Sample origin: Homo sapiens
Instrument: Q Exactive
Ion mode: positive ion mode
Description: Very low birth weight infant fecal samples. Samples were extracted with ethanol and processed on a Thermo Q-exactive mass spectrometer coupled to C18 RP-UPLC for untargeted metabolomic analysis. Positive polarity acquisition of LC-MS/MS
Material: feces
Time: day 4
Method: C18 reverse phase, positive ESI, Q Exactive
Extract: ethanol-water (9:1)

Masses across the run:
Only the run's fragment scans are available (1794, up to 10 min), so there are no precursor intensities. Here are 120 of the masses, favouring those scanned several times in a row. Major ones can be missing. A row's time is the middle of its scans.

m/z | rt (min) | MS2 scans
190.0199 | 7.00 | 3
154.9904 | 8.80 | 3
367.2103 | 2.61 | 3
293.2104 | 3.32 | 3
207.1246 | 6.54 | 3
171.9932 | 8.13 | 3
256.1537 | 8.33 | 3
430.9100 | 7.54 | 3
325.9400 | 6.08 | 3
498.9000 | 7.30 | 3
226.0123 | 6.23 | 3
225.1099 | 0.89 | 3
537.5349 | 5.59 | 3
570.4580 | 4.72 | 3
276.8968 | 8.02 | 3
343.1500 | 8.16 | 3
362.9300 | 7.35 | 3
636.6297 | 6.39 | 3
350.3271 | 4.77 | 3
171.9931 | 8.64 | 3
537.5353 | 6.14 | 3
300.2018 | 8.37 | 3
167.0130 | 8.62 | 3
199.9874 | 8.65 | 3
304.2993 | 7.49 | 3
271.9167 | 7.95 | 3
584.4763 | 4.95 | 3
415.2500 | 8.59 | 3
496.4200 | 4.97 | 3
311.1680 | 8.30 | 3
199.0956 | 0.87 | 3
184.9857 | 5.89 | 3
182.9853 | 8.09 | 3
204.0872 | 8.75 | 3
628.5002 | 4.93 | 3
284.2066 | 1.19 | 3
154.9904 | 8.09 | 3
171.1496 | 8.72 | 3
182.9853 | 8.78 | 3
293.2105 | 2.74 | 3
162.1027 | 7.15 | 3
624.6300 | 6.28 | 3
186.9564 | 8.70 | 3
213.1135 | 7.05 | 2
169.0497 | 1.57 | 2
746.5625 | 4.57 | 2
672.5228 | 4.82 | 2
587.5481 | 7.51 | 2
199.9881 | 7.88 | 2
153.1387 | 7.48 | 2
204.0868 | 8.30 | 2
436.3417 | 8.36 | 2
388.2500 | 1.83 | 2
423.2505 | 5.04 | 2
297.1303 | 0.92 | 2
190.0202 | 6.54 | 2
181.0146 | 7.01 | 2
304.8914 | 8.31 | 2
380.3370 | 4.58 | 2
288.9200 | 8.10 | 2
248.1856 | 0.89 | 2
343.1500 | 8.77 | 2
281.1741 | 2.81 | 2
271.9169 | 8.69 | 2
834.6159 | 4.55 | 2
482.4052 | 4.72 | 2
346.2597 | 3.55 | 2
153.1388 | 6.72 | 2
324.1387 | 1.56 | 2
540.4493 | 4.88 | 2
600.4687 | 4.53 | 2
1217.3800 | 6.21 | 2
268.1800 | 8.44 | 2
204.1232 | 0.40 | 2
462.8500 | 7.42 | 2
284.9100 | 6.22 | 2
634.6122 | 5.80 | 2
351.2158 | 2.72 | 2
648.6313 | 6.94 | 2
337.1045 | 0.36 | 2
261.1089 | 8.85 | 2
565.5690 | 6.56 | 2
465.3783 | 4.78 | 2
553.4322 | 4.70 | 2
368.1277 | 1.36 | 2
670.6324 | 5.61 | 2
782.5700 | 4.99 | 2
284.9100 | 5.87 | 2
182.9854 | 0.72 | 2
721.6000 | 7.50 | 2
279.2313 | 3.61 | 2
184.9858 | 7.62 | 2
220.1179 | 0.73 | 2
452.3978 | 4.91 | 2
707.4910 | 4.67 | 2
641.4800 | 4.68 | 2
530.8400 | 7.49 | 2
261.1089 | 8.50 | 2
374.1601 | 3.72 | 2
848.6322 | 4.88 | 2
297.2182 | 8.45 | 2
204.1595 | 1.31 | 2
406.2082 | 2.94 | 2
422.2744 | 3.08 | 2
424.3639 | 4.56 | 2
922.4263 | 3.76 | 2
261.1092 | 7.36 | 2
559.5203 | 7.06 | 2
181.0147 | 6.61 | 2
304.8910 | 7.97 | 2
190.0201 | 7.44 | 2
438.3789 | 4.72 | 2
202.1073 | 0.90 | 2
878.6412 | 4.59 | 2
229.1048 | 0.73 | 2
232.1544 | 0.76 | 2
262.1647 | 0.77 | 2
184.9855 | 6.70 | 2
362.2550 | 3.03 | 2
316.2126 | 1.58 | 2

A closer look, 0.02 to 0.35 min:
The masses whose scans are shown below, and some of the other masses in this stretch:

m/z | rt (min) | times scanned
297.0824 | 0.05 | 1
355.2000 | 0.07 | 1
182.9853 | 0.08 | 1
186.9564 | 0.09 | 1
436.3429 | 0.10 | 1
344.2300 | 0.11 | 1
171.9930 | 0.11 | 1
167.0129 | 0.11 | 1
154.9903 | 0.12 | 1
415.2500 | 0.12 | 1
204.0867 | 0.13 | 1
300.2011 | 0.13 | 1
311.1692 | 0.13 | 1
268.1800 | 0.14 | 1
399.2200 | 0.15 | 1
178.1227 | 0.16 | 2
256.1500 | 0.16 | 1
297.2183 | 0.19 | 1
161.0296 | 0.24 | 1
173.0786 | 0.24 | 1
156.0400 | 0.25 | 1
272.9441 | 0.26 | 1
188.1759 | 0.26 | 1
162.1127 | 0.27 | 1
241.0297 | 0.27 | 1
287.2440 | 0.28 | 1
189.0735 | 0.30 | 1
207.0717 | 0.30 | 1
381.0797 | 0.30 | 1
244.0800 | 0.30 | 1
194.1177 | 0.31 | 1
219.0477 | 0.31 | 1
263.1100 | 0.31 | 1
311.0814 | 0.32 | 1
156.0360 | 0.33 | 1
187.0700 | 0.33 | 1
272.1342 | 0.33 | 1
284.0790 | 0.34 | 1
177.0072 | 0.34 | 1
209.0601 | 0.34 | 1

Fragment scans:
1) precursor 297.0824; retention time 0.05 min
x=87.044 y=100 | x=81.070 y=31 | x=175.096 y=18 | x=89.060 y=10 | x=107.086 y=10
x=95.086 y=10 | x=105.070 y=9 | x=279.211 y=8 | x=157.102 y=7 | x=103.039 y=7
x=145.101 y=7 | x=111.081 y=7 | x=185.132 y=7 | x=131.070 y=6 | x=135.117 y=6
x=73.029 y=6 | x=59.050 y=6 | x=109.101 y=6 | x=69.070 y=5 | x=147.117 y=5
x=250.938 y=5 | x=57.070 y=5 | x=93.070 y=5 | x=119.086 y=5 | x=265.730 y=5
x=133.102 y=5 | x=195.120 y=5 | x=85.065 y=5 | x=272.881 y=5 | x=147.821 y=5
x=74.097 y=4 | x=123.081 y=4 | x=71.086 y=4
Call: By mass alone: 105.070 C8H9+, 103.039 C4H7O3+, 95.086 C7H11+, 93.070 C7H9+, 89.060 C4H9O2+, 87.044 C4H7O2+, 81.070 C6H9+, 73.029 C3H5O2+, 69.070 C5H9+, 59.050 C3H7O+, 57.070 C4H9+.

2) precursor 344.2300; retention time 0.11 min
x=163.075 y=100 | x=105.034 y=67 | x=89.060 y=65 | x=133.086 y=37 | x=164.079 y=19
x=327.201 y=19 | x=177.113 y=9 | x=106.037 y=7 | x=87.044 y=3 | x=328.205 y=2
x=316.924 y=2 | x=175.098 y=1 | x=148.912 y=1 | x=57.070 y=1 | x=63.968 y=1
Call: Likely heptaethylene glycol, OCCOCCOCCOCCOCCOCCOCCO (C14H30O8, [M+NH4]+). Likely class: Organooxygen compounds.
Candidates for C14H30O8 [M+NH4]+, with the chance of each:
0.89 heptaethylene glycol, OCCOCCOCCOCCOCCOCCOCCO
0.11 not listed
Annotated peaks:
327.201: C14H31O8+ (NH3 lost)
177.113: C8H17O4+ from *CCOCCOCCOCCO
163.075: C10H11O2+
133.086: C6H13O3+ from *CCOCCOCCO
105.034: C7H5O+
89.060: C4H9O2+ from *CCOCCO

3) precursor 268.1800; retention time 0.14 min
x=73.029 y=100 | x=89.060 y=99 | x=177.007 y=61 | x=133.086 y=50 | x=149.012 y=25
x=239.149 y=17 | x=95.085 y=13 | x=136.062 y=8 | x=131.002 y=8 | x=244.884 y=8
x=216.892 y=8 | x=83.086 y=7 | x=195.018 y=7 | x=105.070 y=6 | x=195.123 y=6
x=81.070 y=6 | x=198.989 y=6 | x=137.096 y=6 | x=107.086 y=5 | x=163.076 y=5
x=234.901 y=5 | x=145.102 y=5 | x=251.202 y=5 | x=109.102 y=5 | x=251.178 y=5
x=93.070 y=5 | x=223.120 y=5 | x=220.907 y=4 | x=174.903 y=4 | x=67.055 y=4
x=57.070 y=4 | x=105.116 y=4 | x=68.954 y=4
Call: By mass alone: 145.102 C11H13+, 109.102 C8H13+, 107.086 C8H11+, 105.070 C8H9+, 95.085 C7H11+, 89.060 C4H9O2+, 83.086 C6H11+, 81.070 C6H9+. Possible markers: 89.060 (polyethylene glycol unit).

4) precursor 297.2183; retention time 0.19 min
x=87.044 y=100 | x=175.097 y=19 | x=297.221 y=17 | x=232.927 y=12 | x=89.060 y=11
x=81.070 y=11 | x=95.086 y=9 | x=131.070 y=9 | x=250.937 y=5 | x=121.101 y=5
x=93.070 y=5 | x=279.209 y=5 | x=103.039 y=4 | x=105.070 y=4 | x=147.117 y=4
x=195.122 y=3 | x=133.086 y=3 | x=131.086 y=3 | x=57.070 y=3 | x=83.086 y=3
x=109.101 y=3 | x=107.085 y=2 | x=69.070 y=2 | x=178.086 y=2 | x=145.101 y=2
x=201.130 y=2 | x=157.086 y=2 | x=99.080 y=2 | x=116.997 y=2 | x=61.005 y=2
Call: By mass alone: 95.086 C7H11+, 89.060 C4H9O2+, 87.044 C4H7O2+, 81.070 C6H9+.

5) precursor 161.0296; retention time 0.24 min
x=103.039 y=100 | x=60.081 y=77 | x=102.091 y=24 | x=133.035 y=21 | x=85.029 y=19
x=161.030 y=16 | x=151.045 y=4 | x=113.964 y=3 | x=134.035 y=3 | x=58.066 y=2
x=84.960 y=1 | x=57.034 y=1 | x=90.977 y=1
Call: Reads as magnesium adduct ion (MgC4H9O5+). A better scan would help confirm this.

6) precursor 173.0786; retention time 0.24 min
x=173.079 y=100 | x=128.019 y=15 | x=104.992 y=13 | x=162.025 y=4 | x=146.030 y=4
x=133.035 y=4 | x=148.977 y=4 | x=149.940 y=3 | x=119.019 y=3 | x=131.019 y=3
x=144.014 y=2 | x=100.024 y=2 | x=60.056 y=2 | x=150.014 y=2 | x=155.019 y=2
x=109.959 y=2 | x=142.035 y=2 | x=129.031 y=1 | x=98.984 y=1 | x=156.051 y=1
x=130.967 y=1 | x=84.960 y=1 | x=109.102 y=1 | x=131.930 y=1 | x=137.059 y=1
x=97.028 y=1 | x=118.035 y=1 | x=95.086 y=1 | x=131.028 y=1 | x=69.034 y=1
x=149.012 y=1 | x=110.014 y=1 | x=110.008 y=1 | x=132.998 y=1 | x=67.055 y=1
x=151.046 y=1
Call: Tentative composition C6H14NaO4+. A better scan would help confirm this.

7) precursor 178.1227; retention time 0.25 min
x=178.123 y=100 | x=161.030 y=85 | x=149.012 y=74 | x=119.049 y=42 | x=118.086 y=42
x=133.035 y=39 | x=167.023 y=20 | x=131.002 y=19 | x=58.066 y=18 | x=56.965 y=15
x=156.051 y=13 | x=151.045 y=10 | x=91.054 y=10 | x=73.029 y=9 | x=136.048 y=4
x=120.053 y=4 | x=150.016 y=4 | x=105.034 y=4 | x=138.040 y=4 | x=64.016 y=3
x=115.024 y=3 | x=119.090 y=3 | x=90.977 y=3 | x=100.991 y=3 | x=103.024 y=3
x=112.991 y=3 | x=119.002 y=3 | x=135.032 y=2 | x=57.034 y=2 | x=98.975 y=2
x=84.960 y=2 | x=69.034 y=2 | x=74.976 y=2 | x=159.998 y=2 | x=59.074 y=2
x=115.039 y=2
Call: Tentative composition C11H16NO+. Some main peaks are unassigned, so the spectrum may be mixed.

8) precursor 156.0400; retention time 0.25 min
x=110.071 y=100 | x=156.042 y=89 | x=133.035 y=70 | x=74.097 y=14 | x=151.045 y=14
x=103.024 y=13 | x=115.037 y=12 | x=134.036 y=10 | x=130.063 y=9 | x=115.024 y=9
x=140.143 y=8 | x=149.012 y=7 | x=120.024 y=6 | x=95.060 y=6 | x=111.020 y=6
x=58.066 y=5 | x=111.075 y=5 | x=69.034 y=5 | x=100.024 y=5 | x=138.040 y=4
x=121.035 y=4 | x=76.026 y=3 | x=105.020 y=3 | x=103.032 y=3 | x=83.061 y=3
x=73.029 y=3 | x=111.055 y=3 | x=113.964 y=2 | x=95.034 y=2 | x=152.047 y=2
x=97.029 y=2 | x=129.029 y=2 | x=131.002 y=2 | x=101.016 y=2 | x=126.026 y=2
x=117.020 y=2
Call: Not annotated.

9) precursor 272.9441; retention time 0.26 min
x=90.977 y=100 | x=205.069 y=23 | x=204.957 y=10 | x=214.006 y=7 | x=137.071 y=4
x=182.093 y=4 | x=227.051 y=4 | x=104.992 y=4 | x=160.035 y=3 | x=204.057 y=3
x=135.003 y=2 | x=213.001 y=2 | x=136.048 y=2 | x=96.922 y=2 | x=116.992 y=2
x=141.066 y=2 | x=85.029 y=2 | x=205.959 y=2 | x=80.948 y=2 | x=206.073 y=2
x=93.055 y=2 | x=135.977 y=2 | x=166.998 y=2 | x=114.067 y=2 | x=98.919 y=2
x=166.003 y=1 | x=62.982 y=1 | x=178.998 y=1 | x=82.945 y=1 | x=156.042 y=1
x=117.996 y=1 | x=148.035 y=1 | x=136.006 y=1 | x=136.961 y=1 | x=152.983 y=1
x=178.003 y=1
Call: Reads as inorganic or metal-containing ion. A better scan would help confirm this.

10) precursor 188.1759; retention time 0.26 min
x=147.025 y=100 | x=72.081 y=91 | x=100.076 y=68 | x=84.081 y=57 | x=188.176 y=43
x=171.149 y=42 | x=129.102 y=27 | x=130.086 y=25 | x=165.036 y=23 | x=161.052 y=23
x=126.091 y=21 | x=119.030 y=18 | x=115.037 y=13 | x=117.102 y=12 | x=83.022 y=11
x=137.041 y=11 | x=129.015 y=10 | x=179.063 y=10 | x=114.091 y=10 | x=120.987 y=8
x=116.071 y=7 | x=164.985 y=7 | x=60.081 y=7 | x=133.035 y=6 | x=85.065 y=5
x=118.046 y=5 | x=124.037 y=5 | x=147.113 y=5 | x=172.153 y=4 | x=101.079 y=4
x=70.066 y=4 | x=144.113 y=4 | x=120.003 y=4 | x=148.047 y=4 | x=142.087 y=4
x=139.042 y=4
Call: [M+H]+ of C9H21N3O; best candidate, uncertain: N1-Acetylspermidine, CC(=O)NCCCNCCCCN. Likely class: Carboximidic acids and derivatives.
Candidates for C9H21N3O [M+H]+, with the chance of each:
0.54 N1-Acetylspermidine, CC(=O)NCCCNCCCCN
0.46 not listed
Annotated peaks:
188.176: C9H22N3O+ (precursor)
171.149: C9H19N2O+ (NH3 lost)
144.113: C6H14N3O+ (C3H8 lost)
129.102: C6H13N2O+ (C3H9N lost)
117.102: C5H13N2O+ (C4H9N lost)
114.091: C6H12NO+ (C3H10N2 lost)
100.076: C5H10NO+ (C4H12N2 lost)
85.065: C5H9O+
84.081: C5H10N+
72.081: C4H10N+
70.066: C4H8N+
60.081: C3H10N+

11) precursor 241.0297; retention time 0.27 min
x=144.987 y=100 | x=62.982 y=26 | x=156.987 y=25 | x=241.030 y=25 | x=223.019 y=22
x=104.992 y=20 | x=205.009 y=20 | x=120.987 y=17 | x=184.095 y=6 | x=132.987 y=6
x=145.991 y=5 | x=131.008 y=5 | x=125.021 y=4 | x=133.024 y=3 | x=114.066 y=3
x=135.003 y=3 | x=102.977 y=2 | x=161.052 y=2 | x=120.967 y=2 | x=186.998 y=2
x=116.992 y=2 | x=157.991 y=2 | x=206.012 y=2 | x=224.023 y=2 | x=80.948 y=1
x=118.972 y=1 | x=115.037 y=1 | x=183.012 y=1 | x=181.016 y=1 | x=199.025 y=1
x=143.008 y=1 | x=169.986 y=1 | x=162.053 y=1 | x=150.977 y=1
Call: Tentative formulas, best first: C7H14O5PS+, score 0.11. Precursor loses H2O to 223.019, 2 H2O to 205.009.

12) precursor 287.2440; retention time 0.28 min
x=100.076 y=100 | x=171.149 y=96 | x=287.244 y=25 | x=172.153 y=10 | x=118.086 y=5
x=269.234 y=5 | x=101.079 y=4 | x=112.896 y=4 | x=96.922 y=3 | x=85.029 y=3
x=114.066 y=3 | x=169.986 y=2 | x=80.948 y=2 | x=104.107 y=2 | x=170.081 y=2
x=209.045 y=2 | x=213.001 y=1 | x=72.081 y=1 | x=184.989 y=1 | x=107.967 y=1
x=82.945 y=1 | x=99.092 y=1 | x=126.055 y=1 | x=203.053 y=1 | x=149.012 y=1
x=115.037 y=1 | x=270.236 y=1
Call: Likely N1,N12-Diacetylspermine, CC(=O)NCCCNCCCCNCCCNC(C)=O (C14H30N4O2, [M+H]+). Likely class: Carboximidic acids and derivatives.
Candidates for C14H30N4O2 [M+H]+, with the chance of each:
0.72 N1,N12-Diacetylspermine, CC(=O)NCCCNCCCCNCCCNC(C)=O
0.28 not listed
Annotated peaks:
287.244: C14H31N4O2+ (precursor)
269.234: C14H29N4O+ (H2O lost)
171.149: C9H19N2O+ from *CCCCNCCCNC(C)=O
118.086: C5H12NO2+
100.076: C5H10NO+ from *CCCNC(C)=O

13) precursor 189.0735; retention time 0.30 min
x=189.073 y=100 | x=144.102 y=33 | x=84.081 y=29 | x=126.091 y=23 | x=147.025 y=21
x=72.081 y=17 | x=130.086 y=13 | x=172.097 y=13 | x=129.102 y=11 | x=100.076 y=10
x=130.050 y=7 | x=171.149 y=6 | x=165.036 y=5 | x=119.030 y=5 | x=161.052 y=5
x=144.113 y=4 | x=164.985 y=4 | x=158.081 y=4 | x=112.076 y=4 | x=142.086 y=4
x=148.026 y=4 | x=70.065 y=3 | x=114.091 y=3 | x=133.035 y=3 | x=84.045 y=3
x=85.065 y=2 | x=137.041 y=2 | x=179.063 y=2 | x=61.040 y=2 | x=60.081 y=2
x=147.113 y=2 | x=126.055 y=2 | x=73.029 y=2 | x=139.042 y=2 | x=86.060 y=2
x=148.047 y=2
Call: By mass alone: 130.050 C5H8NO3+, 86.060 C4H8NO+, 84.081 C5H10N+, 84.045 C4H6NO+, 70.065 C4H8N+. Possible markers: 84.081 (lysine or pipecolate immonium).

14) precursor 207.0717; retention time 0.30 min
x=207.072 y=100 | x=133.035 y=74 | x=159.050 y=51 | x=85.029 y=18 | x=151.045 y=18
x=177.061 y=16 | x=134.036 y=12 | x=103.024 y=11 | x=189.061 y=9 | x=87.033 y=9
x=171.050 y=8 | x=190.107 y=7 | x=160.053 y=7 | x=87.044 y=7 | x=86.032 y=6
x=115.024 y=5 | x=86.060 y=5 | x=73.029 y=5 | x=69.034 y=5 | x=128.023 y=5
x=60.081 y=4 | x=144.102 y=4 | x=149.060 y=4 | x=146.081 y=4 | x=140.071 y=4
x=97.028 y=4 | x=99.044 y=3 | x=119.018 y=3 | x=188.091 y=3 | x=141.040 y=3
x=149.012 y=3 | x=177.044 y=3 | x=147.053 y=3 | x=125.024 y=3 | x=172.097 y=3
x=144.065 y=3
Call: Precursor loses H2O to 189.061, CH2O to 177.061, 2 H2O to 171.050.

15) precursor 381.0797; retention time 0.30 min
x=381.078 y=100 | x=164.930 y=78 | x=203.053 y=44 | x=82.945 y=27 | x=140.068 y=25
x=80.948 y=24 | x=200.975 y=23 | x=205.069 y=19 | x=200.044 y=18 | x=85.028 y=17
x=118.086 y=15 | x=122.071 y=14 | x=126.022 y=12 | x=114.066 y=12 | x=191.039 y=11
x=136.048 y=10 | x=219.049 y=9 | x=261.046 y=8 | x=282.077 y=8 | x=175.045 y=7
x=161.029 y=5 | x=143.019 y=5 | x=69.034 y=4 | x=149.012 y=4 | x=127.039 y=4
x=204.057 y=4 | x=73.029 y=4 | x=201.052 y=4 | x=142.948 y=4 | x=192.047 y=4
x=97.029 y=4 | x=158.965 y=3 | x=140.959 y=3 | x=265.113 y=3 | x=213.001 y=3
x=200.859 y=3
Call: Tentative composition C15H18NaO10+. A better scan would help confirm this.

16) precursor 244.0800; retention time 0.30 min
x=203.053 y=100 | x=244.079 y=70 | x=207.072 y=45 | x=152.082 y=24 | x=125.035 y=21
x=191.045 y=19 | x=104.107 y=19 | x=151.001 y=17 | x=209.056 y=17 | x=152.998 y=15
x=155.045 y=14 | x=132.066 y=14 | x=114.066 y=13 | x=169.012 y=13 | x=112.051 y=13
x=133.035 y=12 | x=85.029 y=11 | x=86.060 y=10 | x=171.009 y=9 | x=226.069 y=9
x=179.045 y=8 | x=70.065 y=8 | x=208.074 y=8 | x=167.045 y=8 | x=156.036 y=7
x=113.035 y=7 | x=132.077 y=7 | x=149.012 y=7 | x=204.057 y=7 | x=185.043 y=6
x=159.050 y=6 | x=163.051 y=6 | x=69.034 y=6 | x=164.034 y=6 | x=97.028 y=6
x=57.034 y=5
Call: Ion C8H15NNaO6+, likely [M+Na]+ of C8H15NO6; structure open. Likely class: Organooxygen compounds. A better scan would help confirm this.
Candidates for C8H15NO6 [M+Na]+, with the chance of each:
0.05 N-acetylglucosamine, CC(=O)NC1C(O)OC(CO)C(O)C1O
0.04 N#CCC(O)C(O)C(O)C(O)C(O)CO (in silico)
0.04 N-Acetyl-D-Mannosamine, CC(=O)NC(C=O)C(O)C(O)C(O)CO
0.03 2-ethanimidoyl-6-(hydroxymethyl)oxane-2,3,4,5-tetrol, CC(=N)C1(O)OC(CO)C(O)C(O)C1O
0.84 not listed
Annotated peaks:
244.079: C8H15NNaO6+ (precursor)
226.069: C8H13NNaO5+ (H2O lost)
203.053: C6H12NaO6+ (C2H3N lost)
185.043: C6H10NaO5+ (C2H5NO lost)
169.012: C5H6NaO5+ (C3H9NO lost)
132.066: C5H10NO3+
104.107: C5H14NO+
97.028: C5H5O2+
86.060: C4H8NO+
85.029: C4H5O2+
70.065: C4H8N+
69.034: C4H5O+
57.034: C3H5O+

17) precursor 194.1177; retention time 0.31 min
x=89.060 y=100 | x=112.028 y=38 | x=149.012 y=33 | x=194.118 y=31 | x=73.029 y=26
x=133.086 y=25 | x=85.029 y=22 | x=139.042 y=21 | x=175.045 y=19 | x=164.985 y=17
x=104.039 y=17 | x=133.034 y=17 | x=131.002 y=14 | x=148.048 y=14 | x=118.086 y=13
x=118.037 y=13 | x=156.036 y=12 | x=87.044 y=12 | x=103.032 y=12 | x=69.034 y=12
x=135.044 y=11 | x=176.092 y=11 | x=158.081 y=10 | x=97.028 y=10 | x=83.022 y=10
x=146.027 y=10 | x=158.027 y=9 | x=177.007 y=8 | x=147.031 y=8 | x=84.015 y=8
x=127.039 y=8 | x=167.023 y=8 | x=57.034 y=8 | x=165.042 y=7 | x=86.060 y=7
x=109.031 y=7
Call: Tentative composition C11H16NO2+. Some main peaks are unassigned, so the spectrum may be mixed.

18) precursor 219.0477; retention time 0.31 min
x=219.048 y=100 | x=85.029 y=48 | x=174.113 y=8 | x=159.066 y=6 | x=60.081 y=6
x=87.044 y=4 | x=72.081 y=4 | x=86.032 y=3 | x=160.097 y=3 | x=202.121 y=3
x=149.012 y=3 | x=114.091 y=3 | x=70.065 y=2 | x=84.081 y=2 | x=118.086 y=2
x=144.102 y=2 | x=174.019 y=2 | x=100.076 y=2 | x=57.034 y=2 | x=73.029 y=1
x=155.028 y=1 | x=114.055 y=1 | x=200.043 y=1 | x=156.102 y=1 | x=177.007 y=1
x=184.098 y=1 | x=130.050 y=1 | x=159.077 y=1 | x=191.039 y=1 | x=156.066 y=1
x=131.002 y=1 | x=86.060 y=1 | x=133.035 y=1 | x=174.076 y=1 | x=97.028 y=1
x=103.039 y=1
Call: Tentative composition C6H12NaO7+.
Candidates for C6H12O7 [M+Na]+, with the chance of each:
0.05 6-hydroperoxycyclohexane-1,2,3,4,5-pentol, OOC1C(O)C(O)C(O)C(O)C1O
0.05 6-(hydroperoxymethyl)oxane-2,3,4,5-tetrol, OOCC1OC(O)C(O)C(O)C1O
0.05 1-(dioxiran-3-yl)pentane-1,2,3,4,5-pentol, OCC(O)C(O)C(O)C(O)C1OO1
0.03 2-hydroperoxy-6-(hydroxymethyl)oxane-3,4,5-triol, OCC1OC(OO)C(O)C(O)C1O
0.82 not listed
Annotated peaks:
219.048: C6H12NaO7+ (precursor)
87.044: C4H7O2+
85.029: C4H5O2+

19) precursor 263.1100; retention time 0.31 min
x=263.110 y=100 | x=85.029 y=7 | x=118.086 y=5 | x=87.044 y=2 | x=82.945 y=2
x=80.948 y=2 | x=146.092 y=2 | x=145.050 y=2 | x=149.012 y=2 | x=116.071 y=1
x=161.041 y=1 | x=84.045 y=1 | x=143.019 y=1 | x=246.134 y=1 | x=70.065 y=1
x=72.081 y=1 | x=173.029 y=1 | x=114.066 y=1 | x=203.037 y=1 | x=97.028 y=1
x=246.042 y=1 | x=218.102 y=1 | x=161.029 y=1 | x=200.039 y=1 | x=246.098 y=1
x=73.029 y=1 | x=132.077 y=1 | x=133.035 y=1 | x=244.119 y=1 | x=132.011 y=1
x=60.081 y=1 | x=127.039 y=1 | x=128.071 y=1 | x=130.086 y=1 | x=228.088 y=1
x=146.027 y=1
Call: By mass alone: 118.086 C5H12NO2+, 116.071 C5H10NO2+, 87.044 C4H7O2+, 85.029 C4H5O2+, 84.045 C4H6NO+, 73.029 C3H5O2+, 72.081 C4H10N+, 70.065 C4H8N+, 60.081 C3H10N+. Possible markers: 85.029 (the acylcarnitine marker), 84.045 (glutamate or glutamine fragment), 70.065 (proline immonium).

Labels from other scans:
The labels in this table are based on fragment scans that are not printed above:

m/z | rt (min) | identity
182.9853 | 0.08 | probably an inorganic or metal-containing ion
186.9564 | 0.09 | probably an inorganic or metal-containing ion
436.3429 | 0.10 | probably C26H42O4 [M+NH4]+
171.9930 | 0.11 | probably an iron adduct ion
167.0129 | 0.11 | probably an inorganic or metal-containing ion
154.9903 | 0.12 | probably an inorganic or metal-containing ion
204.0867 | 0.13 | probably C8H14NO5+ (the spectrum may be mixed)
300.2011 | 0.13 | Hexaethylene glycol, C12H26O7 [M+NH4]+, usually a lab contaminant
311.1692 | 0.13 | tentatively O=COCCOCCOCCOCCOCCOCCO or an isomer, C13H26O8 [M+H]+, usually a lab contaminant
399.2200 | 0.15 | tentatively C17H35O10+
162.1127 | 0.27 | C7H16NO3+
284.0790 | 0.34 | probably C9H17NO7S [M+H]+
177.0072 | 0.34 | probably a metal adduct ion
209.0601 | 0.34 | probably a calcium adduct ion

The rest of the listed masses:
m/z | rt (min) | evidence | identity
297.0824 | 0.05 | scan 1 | no label
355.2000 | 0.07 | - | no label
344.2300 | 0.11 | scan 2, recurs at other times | likely heptaethylene glycol, C14H30O8 [M+NH4]+, usually a lab contaminant (perhaps background, or a peak's tail)
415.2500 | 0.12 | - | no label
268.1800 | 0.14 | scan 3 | no label
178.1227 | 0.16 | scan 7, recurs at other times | tentatively C11H16NO+ (the spectrum may be mixed) (perhaps background, or a peak's tail)
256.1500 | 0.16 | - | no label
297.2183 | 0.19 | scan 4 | no label
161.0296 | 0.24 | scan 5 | probably a magnesium adduct ion
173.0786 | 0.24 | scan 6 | tentatively C6H14NaO4+
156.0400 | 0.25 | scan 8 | no label
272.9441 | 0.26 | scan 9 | probably an inorganic or metal-containing ion
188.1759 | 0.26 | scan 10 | tentatively N1-Acetylspermidine, C9H21N3O [M+H]+
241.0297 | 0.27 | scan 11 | no label
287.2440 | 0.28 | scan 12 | likely N1,N12-Diacetylspermine, C14H30N4O2 [M+H]+
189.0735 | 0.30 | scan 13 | no label
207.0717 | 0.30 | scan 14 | no label
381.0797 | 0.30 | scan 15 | tentatively C15H18NaO10+
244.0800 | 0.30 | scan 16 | probably C8H15NO6 [M+Na]+
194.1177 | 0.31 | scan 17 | tentatively C11H16NO2+ (the spectrum may be mixed)
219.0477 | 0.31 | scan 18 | tentatively C6H12NaO7+
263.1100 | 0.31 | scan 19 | no label
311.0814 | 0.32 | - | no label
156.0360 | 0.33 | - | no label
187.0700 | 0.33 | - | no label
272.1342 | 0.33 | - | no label